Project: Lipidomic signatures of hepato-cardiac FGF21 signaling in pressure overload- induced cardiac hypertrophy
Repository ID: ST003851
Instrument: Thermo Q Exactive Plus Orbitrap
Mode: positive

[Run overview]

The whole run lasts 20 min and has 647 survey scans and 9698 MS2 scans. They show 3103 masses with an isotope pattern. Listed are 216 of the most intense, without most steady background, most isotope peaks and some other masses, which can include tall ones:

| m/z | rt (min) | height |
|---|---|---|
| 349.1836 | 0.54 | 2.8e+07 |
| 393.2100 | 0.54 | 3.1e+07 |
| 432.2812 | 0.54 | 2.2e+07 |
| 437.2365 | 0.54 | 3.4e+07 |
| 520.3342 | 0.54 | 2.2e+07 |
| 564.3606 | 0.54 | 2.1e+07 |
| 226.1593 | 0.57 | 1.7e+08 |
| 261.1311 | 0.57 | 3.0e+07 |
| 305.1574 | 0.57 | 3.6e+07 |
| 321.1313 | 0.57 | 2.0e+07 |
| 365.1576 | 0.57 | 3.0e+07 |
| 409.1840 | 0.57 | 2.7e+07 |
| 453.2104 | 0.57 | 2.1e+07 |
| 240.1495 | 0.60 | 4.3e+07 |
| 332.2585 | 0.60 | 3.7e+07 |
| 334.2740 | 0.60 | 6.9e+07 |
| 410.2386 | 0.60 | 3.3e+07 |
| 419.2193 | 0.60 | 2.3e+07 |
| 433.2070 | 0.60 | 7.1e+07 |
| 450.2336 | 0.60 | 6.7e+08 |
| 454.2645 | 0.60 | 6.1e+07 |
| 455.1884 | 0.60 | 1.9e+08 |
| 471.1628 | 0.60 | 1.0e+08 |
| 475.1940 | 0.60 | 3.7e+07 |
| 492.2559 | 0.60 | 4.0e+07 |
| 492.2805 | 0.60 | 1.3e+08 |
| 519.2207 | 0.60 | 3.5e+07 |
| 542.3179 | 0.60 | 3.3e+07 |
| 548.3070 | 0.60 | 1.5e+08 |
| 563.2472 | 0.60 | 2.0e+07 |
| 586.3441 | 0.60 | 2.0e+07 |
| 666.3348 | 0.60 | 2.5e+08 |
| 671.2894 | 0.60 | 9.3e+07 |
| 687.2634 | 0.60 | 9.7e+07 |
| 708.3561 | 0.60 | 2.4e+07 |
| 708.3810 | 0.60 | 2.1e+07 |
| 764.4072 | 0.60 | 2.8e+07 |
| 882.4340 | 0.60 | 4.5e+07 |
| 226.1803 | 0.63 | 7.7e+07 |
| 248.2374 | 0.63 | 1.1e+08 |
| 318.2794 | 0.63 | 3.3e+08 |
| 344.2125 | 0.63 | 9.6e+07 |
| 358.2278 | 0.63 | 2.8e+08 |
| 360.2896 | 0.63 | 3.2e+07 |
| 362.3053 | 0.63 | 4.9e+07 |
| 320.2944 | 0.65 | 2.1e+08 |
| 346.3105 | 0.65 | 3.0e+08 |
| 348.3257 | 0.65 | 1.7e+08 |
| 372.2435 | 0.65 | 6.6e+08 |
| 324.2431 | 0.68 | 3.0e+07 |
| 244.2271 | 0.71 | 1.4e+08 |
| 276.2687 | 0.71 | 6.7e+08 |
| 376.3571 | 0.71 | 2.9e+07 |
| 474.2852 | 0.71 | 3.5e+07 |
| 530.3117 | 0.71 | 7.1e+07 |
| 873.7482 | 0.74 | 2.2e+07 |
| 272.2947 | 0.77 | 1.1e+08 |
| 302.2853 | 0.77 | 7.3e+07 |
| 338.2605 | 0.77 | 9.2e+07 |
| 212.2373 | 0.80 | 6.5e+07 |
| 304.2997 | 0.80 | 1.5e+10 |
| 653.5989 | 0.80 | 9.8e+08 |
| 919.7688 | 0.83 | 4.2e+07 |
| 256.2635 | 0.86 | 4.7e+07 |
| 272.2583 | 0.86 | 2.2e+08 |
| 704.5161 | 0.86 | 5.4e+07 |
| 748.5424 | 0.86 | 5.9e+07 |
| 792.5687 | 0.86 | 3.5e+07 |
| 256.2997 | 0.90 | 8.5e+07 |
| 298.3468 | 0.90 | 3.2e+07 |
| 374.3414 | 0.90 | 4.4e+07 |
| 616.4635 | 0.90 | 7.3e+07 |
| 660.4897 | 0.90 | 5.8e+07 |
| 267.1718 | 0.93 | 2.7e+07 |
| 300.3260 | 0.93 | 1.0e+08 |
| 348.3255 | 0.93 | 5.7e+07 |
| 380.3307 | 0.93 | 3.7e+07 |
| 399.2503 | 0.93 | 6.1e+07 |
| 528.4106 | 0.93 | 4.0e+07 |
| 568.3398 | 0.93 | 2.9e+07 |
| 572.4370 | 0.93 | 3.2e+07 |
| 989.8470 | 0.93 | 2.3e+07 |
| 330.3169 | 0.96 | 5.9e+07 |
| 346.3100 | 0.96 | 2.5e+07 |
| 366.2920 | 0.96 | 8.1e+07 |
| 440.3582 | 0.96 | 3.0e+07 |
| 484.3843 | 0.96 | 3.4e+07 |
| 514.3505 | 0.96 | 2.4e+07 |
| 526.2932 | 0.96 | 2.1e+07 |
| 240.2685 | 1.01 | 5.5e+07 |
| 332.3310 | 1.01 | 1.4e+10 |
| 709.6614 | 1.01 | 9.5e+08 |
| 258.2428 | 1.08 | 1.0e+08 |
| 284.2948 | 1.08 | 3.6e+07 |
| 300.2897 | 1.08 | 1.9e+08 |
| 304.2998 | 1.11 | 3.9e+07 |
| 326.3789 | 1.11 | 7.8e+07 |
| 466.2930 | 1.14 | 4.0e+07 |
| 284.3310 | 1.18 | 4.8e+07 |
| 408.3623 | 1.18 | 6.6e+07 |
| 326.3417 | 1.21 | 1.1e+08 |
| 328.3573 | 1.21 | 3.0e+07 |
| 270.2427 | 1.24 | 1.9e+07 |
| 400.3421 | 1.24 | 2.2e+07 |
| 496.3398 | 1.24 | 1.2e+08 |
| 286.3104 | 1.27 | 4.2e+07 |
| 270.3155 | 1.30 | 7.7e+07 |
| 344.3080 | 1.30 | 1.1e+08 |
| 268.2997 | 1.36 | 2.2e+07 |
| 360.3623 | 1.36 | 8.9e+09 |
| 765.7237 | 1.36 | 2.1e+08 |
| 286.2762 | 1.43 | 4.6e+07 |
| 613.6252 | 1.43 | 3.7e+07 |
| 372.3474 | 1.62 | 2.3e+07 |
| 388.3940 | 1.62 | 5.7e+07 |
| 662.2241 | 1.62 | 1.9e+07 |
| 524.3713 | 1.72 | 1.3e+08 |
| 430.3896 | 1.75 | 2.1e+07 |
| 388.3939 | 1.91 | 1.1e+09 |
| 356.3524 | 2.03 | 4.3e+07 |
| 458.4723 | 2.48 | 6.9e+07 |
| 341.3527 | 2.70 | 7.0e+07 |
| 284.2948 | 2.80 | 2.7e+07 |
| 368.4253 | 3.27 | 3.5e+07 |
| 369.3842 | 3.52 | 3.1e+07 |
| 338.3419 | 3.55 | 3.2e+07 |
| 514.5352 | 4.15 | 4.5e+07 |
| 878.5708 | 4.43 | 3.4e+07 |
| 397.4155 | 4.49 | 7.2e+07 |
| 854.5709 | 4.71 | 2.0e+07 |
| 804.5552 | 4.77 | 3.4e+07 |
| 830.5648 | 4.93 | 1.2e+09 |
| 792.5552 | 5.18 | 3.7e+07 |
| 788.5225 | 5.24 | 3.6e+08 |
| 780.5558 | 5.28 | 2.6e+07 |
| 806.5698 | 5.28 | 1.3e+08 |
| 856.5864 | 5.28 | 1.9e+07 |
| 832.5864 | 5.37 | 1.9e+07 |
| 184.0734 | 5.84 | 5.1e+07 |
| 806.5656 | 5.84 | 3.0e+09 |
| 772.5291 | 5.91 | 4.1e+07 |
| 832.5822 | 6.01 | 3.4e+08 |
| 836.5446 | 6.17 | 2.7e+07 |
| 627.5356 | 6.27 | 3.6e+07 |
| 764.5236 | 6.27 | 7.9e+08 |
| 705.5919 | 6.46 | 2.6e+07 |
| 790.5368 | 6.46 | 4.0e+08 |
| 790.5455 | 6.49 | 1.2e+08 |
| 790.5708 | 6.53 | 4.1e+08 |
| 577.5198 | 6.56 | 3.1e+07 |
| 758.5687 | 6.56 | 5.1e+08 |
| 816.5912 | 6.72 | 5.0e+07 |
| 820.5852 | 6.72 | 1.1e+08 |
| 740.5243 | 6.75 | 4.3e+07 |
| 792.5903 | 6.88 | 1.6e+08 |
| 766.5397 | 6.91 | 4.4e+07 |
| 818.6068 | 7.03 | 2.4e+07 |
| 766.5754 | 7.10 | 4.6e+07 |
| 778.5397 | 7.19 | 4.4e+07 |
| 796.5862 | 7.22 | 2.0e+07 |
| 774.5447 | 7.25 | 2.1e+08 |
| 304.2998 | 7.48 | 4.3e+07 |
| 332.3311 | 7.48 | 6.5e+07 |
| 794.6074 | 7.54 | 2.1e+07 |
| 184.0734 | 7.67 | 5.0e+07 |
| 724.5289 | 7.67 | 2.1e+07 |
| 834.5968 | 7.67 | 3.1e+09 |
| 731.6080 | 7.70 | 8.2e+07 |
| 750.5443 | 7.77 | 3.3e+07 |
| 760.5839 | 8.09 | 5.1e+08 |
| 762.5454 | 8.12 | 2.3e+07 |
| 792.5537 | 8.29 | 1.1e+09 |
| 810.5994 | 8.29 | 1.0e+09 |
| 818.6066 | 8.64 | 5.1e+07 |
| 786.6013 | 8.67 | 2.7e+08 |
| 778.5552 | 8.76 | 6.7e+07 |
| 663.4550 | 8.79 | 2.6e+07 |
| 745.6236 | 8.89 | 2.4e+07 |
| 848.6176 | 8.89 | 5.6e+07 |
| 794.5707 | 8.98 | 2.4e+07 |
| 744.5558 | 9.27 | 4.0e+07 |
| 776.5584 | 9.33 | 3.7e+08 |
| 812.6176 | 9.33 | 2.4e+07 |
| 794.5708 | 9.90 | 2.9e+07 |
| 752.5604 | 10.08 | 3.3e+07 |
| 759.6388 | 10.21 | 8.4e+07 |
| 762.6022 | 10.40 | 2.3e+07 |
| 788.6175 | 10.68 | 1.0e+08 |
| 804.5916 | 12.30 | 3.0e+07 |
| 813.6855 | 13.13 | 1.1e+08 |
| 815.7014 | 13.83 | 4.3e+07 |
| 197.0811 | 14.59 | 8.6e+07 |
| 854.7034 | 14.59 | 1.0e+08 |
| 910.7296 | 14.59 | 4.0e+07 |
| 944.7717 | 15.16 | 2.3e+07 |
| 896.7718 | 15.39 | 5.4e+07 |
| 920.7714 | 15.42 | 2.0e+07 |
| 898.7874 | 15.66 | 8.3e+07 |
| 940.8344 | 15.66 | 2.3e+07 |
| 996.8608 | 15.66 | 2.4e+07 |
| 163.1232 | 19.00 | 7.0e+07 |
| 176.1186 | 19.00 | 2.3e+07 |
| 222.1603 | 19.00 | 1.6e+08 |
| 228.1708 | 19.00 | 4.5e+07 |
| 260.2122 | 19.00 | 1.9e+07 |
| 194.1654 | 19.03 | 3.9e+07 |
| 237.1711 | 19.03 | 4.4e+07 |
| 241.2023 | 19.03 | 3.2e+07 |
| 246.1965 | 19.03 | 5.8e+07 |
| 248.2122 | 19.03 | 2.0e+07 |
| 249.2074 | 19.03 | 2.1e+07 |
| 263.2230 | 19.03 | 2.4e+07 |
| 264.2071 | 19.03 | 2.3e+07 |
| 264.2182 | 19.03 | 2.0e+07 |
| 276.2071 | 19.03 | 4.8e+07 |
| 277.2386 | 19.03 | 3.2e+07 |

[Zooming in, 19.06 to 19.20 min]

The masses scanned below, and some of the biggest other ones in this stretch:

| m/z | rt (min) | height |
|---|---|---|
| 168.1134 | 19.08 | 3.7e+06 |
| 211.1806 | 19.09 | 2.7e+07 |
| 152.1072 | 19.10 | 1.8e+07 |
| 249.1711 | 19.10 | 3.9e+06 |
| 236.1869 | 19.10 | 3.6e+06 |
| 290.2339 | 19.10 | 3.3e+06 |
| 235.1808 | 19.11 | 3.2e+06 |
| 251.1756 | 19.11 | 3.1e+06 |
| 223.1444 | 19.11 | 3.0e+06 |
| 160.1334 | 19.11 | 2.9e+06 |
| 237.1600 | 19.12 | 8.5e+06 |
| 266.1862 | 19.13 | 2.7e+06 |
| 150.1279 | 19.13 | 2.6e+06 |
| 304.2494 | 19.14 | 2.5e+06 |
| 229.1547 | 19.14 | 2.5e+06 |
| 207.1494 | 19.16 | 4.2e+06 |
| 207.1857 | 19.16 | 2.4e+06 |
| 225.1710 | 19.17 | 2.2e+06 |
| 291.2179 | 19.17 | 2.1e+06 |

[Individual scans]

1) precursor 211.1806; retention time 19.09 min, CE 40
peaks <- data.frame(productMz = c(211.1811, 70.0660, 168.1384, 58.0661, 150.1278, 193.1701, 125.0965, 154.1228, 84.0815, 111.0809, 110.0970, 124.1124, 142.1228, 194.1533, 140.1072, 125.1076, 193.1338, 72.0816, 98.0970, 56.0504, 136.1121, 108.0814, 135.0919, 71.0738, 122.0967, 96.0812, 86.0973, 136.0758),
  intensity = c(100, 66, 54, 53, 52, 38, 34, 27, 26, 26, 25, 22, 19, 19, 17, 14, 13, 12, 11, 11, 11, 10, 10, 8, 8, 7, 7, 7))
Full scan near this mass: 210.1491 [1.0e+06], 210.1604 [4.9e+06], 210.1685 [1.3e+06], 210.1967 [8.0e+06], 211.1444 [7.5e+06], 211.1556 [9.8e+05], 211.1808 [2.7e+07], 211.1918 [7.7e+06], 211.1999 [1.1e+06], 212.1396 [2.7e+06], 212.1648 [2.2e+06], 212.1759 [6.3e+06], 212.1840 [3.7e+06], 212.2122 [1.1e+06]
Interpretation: Ion C12H23N2O+, likely [M+H]+ of C12H22N2O; structure open. Estimated probability 0.74.
Peaks:
- 56.0504 C3H6N+
- 58.0661 C3H8N+
- 70.0660 C4H8N+
- 72.0816 C4H10N+
- 84.0815 C5H10N+
- 86.0973 C5H12N+
- 96.0812 C6H10N+
- 98.0970 C6H12N+
- 108.0814 C7H10N+
- 110.0970 C7H12N+
- 111.0809 C7H11O+
- 124.1124 C8H14N+ loss of C4H9NO
- 125.0965 C8H13O+ loss of C4H10N2
- 125.1076 C7H13N2+ loss of C5H10O
- 136.1121 C9H14N+ loss of C3H9NO
- 140.1072 C8H14NO+ loss of C4H9N
- 142.1228 C8H16NO+ loss of C4H7N
- 150.1278 C10H16N+ loss of C2H7NO
- 154.1228 C9H16NO+ loss of C3H7N
- 168.1384 C10H18NO+ loss of C2H5N
- 193.1701 C12H21N2+ loss of H2O
- 211.1811 C12H23N2O+ (precursor)

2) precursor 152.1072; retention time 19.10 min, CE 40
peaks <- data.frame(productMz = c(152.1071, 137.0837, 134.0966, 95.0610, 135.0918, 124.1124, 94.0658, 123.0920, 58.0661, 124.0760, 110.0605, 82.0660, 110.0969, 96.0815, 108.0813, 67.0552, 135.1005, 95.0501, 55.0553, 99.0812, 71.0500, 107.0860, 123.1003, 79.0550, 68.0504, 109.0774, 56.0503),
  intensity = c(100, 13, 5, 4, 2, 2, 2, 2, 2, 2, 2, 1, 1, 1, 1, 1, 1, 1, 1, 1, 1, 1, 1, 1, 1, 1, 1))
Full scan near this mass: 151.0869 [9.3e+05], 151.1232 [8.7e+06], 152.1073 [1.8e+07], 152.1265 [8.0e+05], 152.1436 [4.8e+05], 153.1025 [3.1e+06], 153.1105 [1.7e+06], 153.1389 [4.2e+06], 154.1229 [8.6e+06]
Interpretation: The ion is C9H14NO+. Estimated probability 1.00.
Peaks:
- 55.0553 C4H7+ loss of C5H7NO
- 56.0503 C3H6N+ loss of C6H8O
- 58.0661 C3H8N+ loss of C6H6O
- 67.0552 C5H7+ loss of C4H7NO
- 68.0504 C4H6N+ loss of C5H8O
- 71.0500 C4H7O+ loss of C5H7N
- 79.0550 C6H7+ loss of C3H7NO
- 82.0660 C5H8N+ loss of C4H6O
- 94.0658 C6H8N+ loss of C3H6O
- 95.0501 C6H7O+ loss of C3H7N
- 96.0815 C6H10N+ loss of C3H4O
- 99.0812 C6H11O+ loss of C3H3N
- 107.0860 C8H11+ loss of CH3NO
- 108.0813 C7H10N+ loss of C2H4O
- 110.0605 C6H8NO+ loss of C3H6
- 110.0969 C7H12N+ loss of C2H2O
- 124.0760 C7H10NO+ loss of C2H4
- 124.1124 C8H14N+ loss of CO
- 137.0837 C8H11NO+•
- 152.1071 C9H14NO+ (precursor)

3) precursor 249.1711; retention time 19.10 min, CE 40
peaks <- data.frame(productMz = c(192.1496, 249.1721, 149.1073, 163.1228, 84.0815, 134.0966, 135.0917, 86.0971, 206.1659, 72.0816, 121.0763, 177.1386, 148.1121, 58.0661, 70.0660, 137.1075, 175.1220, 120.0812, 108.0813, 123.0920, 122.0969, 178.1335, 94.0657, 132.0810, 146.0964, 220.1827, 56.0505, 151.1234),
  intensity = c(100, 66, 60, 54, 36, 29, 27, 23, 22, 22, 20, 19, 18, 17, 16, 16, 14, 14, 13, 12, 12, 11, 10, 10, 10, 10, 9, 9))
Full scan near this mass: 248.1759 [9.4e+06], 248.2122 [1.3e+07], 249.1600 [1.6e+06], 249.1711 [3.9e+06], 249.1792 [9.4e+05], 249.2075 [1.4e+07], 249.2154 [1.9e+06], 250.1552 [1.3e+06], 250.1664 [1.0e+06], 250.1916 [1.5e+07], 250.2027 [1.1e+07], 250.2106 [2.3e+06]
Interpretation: Low-mass fragments fit 151.1234 C9H15N2+, 149.1073 C9H13N2+, 148.1121 C10H14N+, 146.0964 C10H12N+, 137.1075 C8H13N2+, 132.0810 C9H10N+, 123.0920 C7H11N2+, 121.0763 C7H9N2+, 120.0812 C8H10N+, 108.0813 C7H10N+, 94.0657 C6H8N+, 86.0971 C5H12N+, 84.0815 C5H10N+, 72.0816 C4H10N+, 70.0660 C4H8N+, 58.0661 C3H8N+, 56.0505 C3H6N+. Formula: undetermined. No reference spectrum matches. The spectrum may be mixed.

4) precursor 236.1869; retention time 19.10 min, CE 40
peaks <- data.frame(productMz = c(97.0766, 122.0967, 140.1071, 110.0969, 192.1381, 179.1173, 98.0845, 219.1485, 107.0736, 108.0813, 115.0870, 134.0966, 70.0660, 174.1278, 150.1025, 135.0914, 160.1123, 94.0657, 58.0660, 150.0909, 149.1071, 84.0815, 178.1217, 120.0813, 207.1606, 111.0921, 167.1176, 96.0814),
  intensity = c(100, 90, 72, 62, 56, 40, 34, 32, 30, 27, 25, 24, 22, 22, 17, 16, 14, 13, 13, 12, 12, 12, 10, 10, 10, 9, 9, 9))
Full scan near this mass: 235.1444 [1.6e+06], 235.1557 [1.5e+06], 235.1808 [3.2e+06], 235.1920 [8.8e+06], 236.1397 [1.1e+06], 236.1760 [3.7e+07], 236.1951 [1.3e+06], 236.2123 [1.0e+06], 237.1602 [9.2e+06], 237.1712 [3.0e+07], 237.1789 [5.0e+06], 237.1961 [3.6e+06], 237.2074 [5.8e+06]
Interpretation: Low-mass fragments fit 111.0921 C6H11N2+, 97.0766 C5H9N2+, 58.0660 C3H8N+. Candidate ion formulas, none certain: C12H22N5+ 0.29. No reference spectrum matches. The spectrum may be mixed.

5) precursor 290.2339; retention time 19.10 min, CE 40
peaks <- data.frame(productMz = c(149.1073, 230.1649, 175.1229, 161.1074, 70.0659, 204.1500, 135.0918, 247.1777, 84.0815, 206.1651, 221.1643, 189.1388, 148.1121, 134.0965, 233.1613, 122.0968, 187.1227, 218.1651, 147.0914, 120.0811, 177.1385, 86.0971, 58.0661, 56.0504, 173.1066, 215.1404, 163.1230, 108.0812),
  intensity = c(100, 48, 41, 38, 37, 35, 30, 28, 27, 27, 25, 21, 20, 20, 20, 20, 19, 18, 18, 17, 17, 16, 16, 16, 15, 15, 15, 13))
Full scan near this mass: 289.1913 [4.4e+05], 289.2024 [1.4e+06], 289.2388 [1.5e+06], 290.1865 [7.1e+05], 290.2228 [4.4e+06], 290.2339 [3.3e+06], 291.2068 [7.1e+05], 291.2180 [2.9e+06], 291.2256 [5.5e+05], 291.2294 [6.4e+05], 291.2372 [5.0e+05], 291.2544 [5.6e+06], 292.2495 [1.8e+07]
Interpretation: Low-mass fragments fit 163.1230 C10H15N2+, 161.1074 C10H13N2+, 149.1073 C9H13N2+, 86.0971 C5H12N+, 84.0815 C5H10N+, 70.0659 C4H8N+, 58.0661 C3H8N+, 56.0504 C3H6N+. Formula: undetermined. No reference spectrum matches. The spectrum may be mixed.

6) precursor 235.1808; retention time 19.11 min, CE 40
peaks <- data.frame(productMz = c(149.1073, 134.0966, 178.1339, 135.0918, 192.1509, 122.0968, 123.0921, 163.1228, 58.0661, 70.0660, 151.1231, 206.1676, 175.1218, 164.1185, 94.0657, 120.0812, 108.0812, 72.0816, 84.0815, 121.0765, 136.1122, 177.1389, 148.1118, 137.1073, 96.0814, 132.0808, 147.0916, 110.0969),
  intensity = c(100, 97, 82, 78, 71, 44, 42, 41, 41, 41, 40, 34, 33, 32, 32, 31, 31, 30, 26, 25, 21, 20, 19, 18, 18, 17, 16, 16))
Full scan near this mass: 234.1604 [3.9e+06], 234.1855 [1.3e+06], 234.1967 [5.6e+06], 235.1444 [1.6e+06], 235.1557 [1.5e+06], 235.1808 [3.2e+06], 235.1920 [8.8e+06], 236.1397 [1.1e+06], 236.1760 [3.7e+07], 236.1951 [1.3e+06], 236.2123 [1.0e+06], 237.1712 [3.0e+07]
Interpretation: Low-mass fragments fit 164.1185 C9H14N3+, 151.1231 C9H15N2+, 149.1073 C9H13N2+, 137.1073 C8H13N2+, 136.1122 C9H14N+, 132.0808 C9H10N+, 123.0921 C7H11N2+, 121.0765 C7H9N2+, 120.0812 C8H10N+, 110.0969 C7H12N+, 108.0812 C7H10N+, 96.0814 C6H10N+, 94.0657 C6H8N+, 84.0815 C5H10N+, 72.0816 C4H10N+, 70.0660 C4H8N+, 58.0661 C3H8N+. Formula: undetermined. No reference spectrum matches. The spectrum may be mixed.

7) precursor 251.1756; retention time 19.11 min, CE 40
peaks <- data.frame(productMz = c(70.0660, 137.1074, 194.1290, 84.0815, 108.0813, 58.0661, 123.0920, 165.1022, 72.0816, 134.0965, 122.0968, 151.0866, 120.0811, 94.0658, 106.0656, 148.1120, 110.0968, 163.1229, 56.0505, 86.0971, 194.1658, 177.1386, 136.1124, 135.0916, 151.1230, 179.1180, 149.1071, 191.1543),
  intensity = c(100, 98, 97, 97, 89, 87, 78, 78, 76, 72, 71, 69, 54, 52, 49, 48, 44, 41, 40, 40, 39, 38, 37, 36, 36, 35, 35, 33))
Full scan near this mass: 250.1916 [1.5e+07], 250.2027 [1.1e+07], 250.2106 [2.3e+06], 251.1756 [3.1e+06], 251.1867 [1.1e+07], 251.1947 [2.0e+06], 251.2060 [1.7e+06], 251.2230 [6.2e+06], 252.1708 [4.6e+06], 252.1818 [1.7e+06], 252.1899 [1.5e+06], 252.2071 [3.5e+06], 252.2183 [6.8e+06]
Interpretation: Neutral losses: C2H4O2 to 191.1543. Low-mass fragments fit 151.1230 C9H15N2+, 137.1074 C8H13N2+, 136.1124 C9H14N+, 123.0920 C7H11N2+, 120.0811 C8H10N+, 110.0968 C7H12N+, 108.0813 C7H10N+, 106.0656 C7H8N+, 94.0658 C6H8N+, 86.0971 C5H12N+, 84.0815 C5H10N+, 72.0816 C4H10N+, 70.0660 C4H8N+, 58.0661 C3H8N+, 56.0505 C3H6N+. Formula: undetermined. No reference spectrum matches. The spectrum may be mixed.

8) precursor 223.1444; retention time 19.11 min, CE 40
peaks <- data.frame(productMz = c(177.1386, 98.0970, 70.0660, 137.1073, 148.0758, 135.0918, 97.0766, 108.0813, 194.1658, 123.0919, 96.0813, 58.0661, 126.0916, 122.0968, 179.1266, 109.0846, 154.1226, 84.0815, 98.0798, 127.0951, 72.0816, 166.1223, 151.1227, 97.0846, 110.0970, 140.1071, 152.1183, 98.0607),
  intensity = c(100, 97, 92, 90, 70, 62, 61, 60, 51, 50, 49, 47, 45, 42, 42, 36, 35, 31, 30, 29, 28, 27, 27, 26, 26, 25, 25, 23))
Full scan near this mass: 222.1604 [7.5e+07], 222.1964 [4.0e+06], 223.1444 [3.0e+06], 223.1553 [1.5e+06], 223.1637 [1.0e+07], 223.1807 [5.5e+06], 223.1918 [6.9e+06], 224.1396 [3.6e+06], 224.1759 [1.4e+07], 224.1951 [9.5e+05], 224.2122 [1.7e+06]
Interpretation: Best ion formula, uncertain: C12H19N2O2+. Estimated probability 0.54. The spectrum may be mixed.
Peaks:
- 58.0661 C3H8N+
- 70.0660 C4H8N+
- 72.0816 C4H10N+
- 84.0815 C5H10N+
- 96.0813 C6H10N+
- 97.0766 C5H9N2+
- 98.0607 C5H8NO+
- 98.0970 C6H12N+
- 108.0813 C7H10N+
- 110.0970 C7H12N+
- 123.0919 C7H11N2+
- 126.0916 C7H12NO+ loss of C5H7NO
- 137.1073 C8H13N2+ loss of C4H6O2
- 140.1071 C8H14NO+ loss of C4H5NO
- 148.0758 C9H10NO+ loss of C3H9NO
- 154.1226 C9H16NO+ loss of C3H3NO
- 177.1386 C11H17N2+ loss of CH2O2

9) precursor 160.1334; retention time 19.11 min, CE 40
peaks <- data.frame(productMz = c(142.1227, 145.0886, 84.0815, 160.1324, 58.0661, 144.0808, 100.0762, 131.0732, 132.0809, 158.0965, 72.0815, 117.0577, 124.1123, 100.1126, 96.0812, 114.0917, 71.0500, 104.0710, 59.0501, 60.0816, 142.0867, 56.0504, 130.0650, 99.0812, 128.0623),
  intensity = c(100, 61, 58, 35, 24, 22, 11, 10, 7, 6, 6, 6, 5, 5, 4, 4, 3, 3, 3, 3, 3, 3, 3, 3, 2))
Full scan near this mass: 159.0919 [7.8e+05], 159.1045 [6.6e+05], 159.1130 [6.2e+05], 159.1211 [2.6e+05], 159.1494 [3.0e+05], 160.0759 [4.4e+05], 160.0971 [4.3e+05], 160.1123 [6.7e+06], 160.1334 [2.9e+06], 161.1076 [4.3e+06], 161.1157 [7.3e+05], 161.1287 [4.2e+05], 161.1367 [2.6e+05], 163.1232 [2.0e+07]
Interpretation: The ion is C8H18NO2+. Estimated probability 1.00.
Peaks:
- 58.0661 C3H8N+
- 72.0815 C4H10N+ loss of C4H8O2
- 84.0815 C5H10N+ loss of C3H8O2
- 100.0762 C5H10NO+ loss of C3H8O
- 100.1126 C6H14N+ loss of C2H4O2
- 124.1123 C8H14N+ loss of 2 H2O
- 142.1227 C8H16NO+ loss of H2O
- 160.1324 C8H18NO2+ (precursor)

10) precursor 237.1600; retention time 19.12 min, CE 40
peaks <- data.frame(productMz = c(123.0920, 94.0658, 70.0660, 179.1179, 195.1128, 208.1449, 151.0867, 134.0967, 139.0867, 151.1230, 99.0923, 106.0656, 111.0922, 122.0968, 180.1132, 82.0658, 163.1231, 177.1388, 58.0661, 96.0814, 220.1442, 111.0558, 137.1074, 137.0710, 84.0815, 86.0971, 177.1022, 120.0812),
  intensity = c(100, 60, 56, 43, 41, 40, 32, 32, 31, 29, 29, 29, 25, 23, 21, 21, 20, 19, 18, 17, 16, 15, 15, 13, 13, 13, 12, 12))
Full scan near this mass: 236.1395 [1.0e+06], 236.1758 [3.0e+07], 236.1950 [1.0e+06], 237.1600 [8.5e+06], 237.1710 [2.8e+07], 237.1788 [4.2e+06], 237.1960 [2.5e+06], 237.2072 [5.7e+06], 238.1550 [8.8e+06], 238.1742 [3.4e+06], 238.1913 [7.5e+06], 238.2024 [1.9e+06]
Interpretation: The ion is C13H21N2O2+. Another ion of the same compound would help confirm this. Estimated probability 0.95.
Peaks:
- 58.0661 C3H8N+
- 70.0660 C4H8N+
- 82.0658 C5H8N+
- 84.0815 C5H10N+
- 86.0971 C5H12N+
- 94.0658 C6H8N+
- 96.0814 C6H10N+
- 99.0923 C5H11N2+
- 106.0656 C7H8N+
- 111.0558 C5H7N2O+
- 111.0922 C6H11N2+
- 120.0812 C8H10N+
- 123.0920 C7H11N2+
- 137.0710 C7H9N2O+
- 137.1074 C8H13N2+
- 139.0867 C7H11N2O+ loss of C6H10O
- 151.0867 C8H11N2O+ loss of C5H10O
- 151.1230 C9H15N2+ loss of C4H6O2
- 163.1231 C10H15N2+ loss of C3H6O2
- 177.1388 C11H17N2+ loss of C2H4O2
- 179.1179 C10H15N2O+ loss of C3H6O
- 195.1128 C10H15N2O2+ loss of C3H6

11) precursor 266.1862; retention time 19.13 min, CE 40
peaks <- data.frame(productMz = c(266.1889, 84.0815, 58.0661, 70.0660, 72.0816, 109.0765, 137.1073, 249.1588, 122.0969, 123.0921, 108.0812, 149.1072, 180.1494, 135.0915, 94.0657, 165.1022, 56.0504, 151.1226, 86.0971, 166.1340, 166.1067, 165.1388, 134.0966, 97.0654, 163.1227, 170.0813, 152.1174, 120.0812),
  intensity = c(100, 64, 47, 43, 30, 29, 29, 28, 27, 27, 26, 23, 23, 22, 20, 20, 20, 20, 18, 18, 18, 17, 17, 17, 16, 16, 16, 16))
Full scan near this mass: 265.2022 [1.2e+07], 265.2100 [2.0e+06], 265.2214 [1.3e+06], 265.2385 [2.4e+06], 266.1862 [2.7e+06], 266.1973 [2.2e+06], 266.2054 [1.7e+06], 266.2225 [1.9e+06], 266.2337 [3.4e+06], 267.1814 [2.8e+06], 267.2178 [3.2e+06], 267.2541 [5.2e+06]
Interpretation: Candidate ion formulas, none certain: C14H24N3O2+ 0.94. Top candidate: [M+H]+ of C14H23N3O2. Assuming C14H24N3O2+: fragment formulas: 166.1340 C9H16N3+, 165.1388 C10H17N2+, 165.1022 C9H13N2O+, 149.1072 C9H13N2+, 137.1073 C8H13N2+, 123.0921 C7H11N2+, 120.0812 C8H10N+, 109.0765 C6H9N2+, 108.0812 C7H10N+, 97.0654 C6H9O+, 94.0657 C6H8N+, 86.0971 C5H12N+, 84.0815 C5H10N+, 72.0816 C4H10N+, 70.0660 C4H8N+, 58.0661 C3H8N+, 56.0504 C3H6N+. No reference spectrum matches. The spectrum may be mixed.

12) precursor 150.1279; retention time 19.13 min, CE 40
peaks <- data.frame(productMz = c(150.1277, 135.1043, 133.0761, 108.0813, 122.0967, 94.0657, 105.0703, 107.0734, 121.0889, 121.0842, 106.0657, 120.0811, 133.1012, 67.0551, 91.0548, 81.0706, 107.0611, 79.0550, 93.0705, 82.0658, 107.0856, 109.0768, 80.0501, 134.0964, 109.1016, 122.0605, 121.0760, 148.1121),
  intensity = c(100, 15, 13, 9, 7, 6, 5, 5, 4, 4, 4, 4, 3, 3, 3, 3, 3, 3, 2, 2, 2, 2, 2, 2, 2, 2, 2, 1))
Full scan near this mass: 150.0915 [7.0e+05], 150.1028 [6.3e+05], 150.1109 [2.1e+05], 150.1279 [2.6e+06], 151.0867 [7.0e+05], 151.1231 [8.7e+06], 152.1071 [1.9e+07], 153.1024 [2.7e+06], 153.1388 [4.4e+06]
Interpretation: The ion is C10H16N+. Estimated probability 1.00.
Peaks:
- 67.0551 C5H7+ loss of C5H9N
- 79.0550 C6H7+ loss of C4H9N
- 80.0501 C5H6N+ loss of C5H10
- 81.0706 C6H9+ loss of C4H7N
- 82.0658 C5H8N+ loss of C5H8
- 91.0548 C7H7+ loss of C3H9N
- 93.0705 C7H9+ loss of C3H7N
- 94.0657 C6H8N+ loss of C4H8
- 105.0703 C8H9+ loss of C2H7N
- 106.0657 C7H8N+ loss of C3H8
- 107.0734 C7H9N+•
- 107.0856 C8H11+ loss of C2H5N
- 108.0813 C7H10N+ loss of C3H6
- 109.1016 C8H13+ loss of C2H3N
- 120.0811 C8H10N+ loss of C2H6
- 121.0889 C8H11N+•
- 133.1012 C10H13+ loss of NH3
- 150.1277 C10H16N+ (precursor)

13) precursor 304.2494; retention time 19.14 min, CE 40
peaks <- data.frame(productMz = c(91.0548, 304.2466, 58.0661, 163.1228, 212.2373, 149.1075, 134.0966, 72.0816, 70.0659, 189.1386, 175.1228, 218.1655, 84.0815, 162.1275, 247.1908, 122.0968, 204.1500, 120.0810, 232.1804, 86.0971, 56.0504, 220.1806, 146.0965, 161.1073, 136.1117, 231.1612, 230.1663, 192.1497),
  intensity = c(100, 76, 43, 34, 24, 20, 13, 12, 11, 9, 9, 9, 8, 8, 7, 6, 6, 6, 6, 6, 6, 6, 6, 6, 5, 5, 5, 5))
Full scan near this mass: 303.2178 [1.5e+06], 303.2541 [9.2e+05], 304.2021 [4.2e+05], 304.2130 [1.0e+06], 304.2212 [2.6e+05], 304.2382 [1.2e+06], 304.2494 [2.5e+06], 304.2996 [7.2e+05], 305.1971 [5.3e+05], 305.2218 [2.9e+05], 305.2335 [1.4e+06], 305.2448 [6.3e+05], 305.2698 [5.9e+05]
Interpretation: Low-mass fragments fit 149.1075 C9H13N2+, 91.0548 C7H7+, 86.0971 C5H12N+, 84.0815 C5H10N+, 72.0816 C4H10N+, 70.0659 C4H8N+, 58.0661 C3H8N+, 56.0504 C3H6N+. Formula: undetermined. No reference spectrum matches. The spectrum may be mixed.

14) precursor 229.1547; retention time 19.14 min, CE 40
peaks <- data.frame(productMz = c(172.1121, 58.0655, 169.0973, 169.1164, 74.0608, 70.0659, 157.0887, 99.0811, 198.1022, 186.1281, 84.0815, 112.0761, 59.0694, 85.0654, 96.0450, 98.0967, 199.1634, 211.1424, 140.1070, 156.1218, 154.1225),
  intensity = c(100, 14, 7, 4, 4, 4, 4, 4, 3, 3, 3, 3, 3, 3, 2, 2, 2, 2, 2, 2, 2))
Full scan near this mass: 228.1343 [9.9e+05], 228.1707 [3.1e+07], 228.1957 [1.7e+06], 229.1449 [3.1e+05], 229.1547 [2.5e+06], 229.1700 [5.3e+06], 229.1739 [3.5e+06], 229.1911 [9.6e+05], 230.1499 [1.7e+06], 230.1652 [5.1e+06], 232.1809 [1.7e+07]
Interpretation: The ion is C11H21N2O3+. Another ion of the same compound would help confirm this. The spectrum may be mixed.

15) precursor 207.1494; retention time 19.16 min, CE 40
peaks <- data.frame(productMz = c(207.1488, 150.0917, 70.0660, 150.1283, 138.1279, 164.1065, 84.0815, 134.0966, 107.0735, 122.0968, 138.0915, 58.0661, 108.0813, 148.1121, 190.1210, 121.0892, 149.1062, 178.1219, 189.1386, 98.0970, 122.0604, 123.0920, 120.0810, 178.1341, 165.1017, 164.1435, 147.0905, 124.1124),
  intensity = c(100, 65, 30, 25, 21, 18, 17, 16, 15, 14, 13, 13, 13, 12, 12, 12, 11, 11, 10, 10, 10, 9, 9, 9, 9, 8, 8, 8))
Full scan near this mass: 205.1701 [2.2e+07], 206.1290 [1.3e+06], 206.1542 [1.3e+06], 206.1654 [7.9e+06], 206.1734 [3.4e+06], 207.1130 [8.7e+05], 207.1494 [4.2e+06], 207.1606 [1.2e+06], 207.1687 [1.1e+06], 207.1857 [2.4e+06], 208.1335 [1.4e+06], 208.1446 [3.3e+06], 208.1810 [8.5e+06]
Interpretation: Low-mass fragments fit 164.1435 C11H18N+, 150.1283 C10H16N+, 148.1121 C10H14N+, 138.1279 C9H16N+, 124.1124 C8H14N+, 123.0920 C7H11N2+, 120.0810 C8H10N+, 108.0813 C7H10N+, 98.0970 C6H12N+, 84.0815 C5H10N+, 70.0660 C4H8N+, 58.0661 C3H8N+. Formula: undetermined. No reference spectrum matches. The spectrum may be mixed.

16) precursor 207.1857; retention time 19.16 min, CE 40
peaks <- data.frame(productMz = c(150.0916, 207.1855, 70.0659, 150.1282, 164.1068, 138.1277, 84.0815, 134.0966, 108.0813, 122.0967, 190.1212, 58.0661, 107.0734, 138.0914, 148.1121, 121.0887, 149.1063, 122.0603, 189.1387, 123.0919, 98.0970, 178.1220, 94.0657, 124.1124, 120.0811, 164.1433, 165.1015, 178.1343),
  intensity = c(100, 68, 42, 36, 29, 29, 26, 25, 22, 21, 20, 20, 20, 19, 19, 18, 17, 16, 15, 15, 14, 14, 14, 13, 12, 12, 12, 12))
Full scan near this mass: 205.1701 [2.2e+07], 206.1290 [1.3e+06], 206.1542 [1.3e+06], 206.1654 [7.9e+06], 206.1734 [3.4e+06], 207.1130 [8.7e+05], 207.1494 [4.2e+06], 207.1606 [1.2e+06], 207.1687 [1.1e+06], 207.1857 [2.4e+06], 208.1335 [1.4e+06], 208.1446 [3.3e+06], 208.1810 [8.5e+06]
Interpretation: Best ion formula, uncertain: C13H23N2+. The call may need more than this one scan. Estimated probability 0.84. The spectrum may be mixed.
Peaks:
- 58.0661 C3H8N+
- 70.0659 C4H8N+
- 84.0815 C5H10N+
- 94.0657 C6H8N+
- 98.0970 C6H12N+
- 107.0734 C7H9N+•
- 108.0813 C7H10N+ loss of C6H13N
- 120.0811 C8H10N+ loss of C5H13N
- 121.0887 C8H11N+•
- 123.0919 C7H11N2+ loss of C6H12
- 124.1124 C8H14N+ loss of C5H9N
- 138.1277 C9H16N+ loss of C4H7N
- 148.1121 C10H14N+ loss of C3H9N
- 150.1282 C10H16N+ loss of C3H7N
- 164.1433 C11H18N+ loss of C2H5N
- 207.1855 C13H23N2+ (precursor)

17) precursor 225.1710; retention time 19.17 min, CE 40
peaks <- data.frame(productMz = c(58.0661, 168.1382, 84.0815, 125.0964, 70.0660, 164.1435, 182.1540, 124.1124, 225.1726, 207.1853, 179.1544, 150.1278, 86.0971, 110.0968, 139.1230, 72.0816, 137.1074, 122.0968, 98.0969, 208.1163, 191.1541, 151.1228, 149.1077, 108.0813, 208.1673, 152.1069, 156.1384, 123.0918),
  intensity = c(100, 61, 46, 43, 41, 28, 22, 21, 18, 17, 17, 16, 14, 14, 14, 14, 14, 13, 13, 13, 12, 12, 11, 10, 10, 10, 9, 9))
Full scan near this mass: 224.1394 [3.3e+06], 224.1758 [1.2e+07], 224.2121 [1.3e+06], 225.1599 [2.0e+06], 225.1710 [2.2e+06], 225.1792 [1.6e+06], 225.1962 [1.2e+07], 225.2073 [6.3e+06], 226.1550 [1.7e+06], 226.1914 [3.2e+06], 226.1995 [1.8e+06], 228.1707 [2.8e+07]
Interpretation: Low-mass fragments fit 164.1435 C11H18N+, 150.1278 C10H16N+, 149.1077 C9H13N2+, 139.1230 C8H15N2+, 137.1074 C8H13N2+, 124.1124 C8H14N+, 123.0918 C7H11N2+, 110.0968 C7H12N+, 108.0813 C7H10N+, 98.0969 C6H12N+, 86.0971 C5H12N+, 84.0815 C5H10N+, 72.0816 C4H10N+, 70.0660 C4H8N+, 58.0661 C3H8N+. Candidate ion formulas, none certain: C11H21N4O+ 0.48. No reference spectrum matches. The spectrum may be mixed.

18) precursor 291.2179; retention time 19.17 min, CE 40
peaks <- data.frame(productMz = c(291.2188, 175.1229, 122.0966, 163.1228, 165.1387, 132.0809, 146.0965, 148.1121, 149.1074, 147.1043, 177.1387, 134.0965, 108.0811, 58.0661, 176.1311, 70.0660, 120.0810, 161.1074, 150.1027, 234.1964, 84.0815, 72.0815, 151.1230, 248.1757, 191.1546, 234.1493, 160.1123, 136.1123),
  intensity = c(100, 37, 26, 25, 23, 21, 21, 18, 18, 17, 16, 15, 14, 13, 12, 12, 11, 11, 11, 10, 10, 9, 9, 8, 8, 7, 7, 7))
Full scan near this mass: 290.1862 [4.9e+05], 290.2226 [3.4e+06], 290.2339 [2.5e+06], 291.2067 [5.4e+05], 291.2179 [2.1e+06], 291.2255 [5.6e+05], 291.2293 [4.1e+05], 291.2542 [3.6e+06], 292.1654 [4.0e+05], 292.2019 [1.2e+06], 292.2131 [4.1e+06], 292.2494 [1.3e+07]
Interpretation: Low-mass fragments fit 165.1387 C10H17N2+, 161.1074 C10H13N2+, 160.1123 C11H14N+, 151.1230 C9H15N2+, 150.1027 C8H12N3+, 149.1074 C9H13N2+, 148.1121 C10H14N+, 146.0965 C10H12N+, 136.1123 C9H14N+, 132.0809 C9H10N+, 120.0810 C8H10N+, 108.0811 C7H10N+, 84.0815 C5H10N+, 72.0815 C4H10N+, 70.0660 C4H8N+, 58.0661 C3H8N+. Formula: undetermined. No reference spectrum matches. The spectrum may be mixed.

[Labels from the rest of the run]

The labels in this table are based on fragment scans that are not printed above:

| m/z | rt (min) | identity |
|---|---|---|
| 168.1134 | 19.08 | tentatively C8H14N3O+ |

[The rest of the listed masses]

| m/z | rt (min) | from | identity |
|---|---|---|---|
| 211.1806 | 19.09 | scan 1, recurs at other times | probably C12H22N2O [M+H]+ (perhaps background, or a peak's tail) |
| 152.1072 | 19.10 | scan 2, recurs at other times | C9H14NO+ (perhaps background, or a peak's tail) |
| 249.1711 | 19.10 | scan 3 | not assigned |
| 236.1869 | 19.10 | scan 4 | not assigned |
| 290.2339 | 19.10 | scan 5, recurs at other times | not assigned (perhaps background, or a peak's tail) |
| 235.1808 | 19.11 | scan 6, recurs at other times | not assigned (perhaps background, or a peak's tail) |
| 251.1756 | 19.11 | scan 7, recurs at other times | not assigned (perhaps background, or a peak's tail) |
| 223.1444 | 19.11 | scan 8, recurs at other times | tentatively C12H19N2O2+ (the spectrum may be mixed) (perhaps background, or a peak's tail) |
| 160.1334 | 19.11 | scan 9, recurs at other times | C8H18NO2+ (perhaps background, or a peak's tail) |
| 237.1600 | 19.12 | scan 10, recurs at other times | probably C13H21N2O2+ (perhaps background, or a peak's tail) |
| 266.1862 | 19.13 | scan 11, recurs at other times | not assigned (perhaps background, or a peak's tail) |
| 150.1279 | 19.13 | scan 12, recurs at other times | C10H16N+ (perhaps background, or a peak's tail) |
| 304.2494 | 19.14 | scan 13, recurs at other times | not assigned (perhaps background, or a peak's tail) |
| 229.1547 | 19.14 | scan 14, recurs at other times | probably C11H21N2O3+ (the spectrum may be mixed) (perhaps background, or a peak's tail) |
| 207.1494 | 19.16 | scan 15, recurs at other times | not assigned (perhaps background, or a peak's tail) |
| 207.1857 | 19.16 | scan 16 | tentatively C13H23N2+ (the spectrum may be mixed) |
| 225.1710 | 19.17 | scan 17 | not assigned |
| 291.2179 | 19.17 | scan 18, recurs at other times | not assigned (perhaps background, or a peak's tail) |